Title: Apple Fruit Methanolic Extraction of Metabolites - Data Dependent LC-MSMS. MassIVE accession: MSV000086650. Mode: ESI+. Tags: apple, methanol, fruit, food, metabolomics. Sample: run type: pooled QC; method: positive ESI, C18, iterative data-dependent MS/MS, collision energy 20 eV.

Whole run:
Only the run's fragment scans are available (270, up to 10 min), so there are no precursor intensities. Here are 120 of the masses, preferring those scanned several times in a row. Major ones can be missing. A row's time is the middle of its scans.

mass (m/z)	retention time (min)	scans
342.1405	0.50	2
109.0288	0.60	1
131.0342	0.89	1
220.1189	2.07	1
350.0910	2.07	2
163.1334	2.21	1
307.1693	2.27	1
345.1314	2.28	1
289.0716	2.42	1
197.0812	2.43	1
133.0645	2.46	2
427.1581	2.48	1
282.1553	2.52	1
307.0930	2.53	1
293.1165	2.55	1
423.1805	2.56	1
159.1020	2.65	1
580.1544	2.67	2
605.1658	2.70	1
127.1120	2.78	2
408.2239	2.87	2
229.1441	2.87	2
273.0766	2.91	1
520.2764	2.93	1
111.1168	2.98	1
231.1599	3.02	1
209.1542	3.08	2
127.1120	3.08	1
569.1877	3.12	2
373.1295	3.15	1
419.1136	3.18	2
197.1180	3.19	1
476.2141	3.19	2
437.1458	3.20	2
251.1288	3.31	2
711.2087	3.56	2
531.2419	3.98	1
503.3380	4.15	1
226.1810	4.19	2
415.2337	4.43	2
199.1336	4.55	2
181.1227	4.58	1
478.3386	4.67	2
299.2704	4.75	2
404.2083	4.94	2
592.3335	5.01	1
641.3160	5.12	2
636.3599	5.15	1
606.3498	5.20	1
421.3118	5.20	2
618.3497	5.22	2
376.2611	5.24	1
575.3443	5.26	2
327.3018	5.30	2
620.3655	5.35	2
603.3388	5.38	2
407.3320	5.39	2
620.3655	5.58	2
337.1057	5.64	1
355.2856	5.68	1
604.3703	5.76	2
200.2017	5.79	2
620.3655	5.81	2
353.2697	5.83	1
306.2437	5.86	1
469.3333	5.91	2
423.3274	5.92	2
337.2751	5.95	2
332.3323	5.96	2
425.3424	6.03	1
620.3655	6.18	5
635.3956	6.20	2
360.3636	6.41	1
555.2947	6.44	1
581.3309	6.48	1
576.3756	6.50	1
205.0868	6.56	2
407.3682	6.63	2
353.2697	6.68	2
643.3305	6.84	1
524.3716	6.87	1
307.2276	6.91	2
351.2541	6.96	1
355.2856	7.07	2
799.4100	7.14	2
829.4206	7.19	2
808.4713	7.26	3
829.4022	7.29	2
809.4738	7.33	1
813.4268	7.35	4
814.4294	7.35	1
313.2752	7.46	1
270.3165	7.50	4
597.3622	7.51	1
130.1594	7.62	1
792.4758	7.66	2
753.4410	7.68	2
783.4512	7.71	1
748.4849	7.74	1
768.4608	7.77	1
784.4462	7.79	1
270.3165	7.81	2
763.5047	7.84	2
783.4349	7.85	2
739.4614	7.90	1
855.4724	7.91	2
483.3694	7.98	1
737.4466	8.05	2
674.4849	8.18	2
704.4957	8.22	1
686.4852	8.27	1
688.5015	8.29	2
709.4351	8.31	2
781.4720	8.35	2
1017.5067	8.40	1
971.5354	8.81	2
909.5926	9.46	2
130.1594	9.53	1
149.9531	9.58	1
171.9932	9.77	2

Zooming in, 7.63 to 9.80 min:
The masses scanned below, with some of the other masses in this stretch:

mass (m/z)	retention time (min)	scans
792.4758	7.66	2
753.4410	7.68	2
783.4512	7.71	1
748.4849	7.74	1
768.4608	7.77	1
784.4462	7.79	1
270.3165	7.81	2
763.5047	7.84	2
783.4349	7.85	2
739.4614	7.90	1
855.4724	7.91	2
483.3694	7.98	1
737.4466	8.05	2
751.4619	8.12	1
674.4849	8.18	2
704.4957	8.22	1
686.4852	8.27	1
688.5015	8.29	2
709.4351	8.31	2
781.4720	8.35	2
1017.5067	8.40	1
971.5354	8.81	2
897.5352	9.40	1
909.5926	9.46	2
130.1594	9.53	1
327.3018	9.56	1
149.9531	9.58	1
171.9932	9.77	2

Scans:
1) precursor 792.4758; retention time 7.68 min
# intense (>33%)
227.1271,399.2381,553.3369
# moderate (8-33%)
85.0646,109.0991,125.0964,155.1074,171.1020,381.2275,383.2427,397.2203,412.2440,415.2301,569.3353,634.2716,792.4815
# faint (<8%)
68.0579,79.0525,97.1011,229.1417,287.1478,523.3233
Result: By mass alone: 155.1074 C9H15O2+, 97.1011 C7H13+. No formula scored well. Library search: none.

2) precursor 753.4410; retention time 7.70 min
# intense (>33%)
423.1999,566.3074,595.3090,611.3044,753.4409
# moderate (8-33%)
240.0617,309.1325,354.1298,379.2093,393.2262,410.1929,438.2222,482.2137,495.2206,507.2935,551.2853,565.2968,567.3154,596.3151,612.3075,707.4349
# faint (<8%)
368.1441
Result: Mass differences fit CH2O2 to 707.4349. Candidate ion formulas, none certain: C35H65N2O15+ 0.18. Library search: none.

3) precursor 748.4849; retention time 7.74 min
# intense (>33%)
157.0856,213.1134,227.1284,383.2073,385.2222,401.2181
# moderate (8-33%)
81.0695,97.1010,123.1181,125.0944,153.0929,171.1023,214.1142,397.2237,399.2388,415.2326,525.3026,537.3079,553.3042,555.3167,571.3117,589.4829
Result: By mass alone: 171.1023 C9H15O3+, 123.1181 C9H15+, 97.1010 C7H13+, 81.0695 C6H9+. No formula scored well. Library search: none.

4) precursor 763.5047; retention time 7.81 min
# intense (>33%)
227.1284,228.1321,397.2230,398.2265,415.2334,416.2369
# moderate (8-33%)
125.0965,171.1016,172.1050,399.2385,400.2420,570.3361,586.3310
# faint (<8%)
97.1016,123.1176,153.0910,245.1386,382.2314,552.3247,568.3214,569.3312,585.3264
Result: Ion formula probably C39H72NO13+. The selected precursor is its M+1 isotope peak.

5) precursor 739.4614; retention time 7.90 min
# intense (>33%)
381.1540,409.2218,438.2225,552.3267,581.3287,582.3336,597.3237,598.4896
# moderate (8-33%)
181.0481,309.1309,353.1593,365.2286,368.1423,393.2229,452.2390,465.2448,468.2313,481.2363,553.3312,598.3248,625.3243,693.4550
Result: Mass differences fit CH2O2 to 693.4550. No formula scored well. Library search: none.

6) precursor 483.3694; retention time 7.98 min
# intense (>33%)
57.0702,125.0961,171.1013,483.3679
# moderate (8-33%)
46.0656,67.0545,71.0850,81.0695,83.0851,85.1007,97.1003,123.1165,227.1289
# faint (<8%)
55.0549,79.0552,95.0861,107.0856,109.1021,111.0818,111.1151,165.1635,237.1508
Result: By mass alone: 165.1635 C12H21+, 123.1165 C9H15+, 109.1021 C8H13+, 107.0856 C8H11+, 95.0861 C7H11+, 85.1007 C6H13+, 83.0851 C6H11+, 81.0695 C6H9+, 79.0552 C6H7+, 71.0850 C5H11+, 67.0545 C5H7+, 57.0702 C4H9+, 55.0549 C4H7+, 46.0656 C2H8N+. No formula scored well. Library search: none.

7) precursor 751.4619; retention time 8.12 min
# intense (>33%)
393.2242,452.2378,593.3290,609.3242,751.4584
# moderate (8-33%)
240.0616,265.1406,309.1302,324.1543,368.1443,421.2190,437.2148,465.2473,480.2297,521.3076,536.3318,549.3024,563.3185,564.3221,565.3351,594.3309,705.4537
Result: Ion formula probably C39H68NaO12+. Another ion of the same compound would help confirm this.
Assigned peaks:
  265.1406 = C13H22NaO4+
  309.1302 = C14H22NaO6+
  368.1443 = C16H25NaO8+•
  421.2190 = C21H34NaO7+
  437.2148 = C21H34NaO8+
  452.2378 = C22H37NaO8+•
  521.3076 = C27H46NaO8+
  536.3318 = C28H49NaO8+•
  549.3024 = C28H46NaO9+
  563.3185 = C29H48NaO9+
  593.3290 = C30H50NaO10+
  609.3242 = C30H50NaO11+
  705.4537 = C38H66NaO10+
  751.4584 = precursor

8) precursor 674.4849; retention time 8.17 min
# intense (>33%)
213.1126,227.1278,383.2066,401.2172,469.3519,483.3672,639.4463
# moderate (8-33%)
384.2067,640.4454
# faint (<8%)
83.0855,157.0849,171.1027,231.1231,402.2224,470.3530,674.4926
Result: Composition C36H68NO10+; not identified further. Class: Glycerolipids.
Assigned peaks:
  83.0855 = C6H11+
  171.1027 = C9H15O3+
  213.1126 = C11H17O4+
  227.1278 = C12H19O4+
  231.1231 = C11H19O5+
  401.2172 = C20H33O8+
  469.3519 = C27H49O6+
  483.3672 = C28H51O6+
  639.4463 = C36H63O9+
  640.4454 = C35H62NO9+
  674.4926 = precursor

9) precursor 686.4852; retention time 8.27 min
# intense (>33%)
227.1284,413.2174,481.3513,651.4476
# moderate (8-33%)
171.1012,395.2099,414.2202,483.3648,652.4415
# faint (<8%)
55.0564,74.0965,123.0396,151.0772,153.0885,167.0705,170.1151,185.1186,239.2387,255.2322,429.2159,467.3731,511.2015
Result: Ion C37H68NO10+, likely [M+NH4]+ of C37H64O10; structure open. A better scan would help confirm this.
Assigned peaks:
  167.0705 = C9H11O3+
  171.1012 = C9H15O3+
  185.1186 = C10H17O3+
  227.1284 = C12H19O4+
  239.2387 = C16H31O+
  255.2322 = C16H31O2+
  413.2174 = C21H33O8+
  467.3731 = C28H51O5+
  481.3513 = C28H49O6+
  651.4476 = C37H63O9+
  652.4415 = C36H62NO9+

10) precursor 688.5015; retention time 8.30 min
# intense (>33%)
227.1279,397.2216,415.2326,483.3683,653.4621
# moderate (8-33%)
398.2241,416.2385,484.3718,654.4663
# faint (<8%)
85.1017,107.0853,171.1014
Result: Ion formula probably C37H70NO10+.
Assigned peaks:
  85.1017 = C6H13+
  107.0853 = C8H11+
  171.1014 = C9H15O3+
  227.1279 = C12H19O4+
  415.2326 = C21H35O8+
  483.3683 = C28H51O6+
  653.4621 = C37H65O9+

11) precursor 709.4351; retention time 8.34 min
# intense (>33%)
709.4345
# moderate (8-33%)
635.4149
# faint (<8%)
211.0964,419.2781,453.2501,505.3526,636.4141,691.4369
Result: Ion formula probably C37H66KO10+. Another ion of the same compound would help confirm this.

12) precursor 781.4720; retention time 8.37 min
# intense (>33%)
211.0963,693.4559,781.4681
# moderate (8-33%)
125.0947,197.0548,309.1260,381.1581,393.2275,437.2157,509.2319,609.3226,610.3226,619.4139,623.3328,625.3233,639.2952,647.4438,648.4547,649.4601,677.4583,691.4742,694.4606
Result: Mass differences fit C6H10O5 to 619.4139. No formula scored well. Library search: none.

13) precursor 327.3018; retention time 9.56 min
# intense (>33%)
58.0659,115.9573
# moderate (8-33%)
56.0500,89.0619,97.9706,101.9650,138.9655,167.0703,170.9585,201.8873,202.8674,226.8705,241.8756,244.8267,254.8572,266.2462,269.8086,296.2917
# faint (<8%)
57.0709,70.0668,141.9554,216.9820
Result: Ion formula probably C19H39N2O2+. Much of the strong signal is not assigned to this ion.

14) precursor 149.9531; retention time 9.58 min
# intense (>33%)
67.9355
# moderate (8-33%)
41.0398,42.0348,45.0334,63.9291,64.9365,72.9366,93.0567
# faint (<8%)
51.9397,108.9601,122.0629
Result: No formula scored well. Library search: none.

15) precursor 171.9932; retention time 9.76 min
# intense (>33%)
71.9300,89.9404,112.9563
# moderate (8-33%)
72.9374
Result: Likely inorganic or metal-containing ion.

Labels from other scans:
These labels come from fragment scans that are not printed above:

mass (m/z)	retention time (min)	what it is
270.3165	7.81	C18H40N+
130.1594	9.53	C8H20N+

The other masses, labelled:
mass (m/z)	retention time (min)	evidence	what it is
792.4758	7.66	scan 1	unknown
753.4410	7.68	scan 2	unknown
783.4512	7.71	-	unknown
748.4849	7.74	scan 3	unknown
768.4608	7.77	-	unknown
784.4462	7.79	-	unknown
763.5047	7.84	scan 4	perhaps an isotope peak of C39H72NO13+
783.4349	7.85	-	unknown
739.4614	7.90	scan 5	unknown
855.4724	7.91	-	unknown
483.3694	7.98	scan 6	unknown
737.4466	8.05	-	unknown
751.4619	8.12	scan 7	tentatively C39H68NaO12+
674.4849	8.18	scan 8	C36H68NO10+
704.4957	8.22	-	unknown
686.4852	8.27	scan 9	probably C37H64O10 [M+NH4]+
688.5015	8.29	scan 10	tentatively C37H70NO10+
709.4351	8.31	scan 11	tentatively C37H66KO10+
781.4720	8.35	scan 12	unknown
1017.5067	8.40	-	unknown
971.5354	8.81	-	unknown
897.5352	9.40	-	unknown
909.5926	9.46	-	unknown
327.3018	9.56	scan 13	tentatively C19H39N2O2+ (the spectrum may be mixed)
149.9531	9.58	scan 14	unknown
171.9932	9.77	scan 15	probably an inorganic or metal-containing ion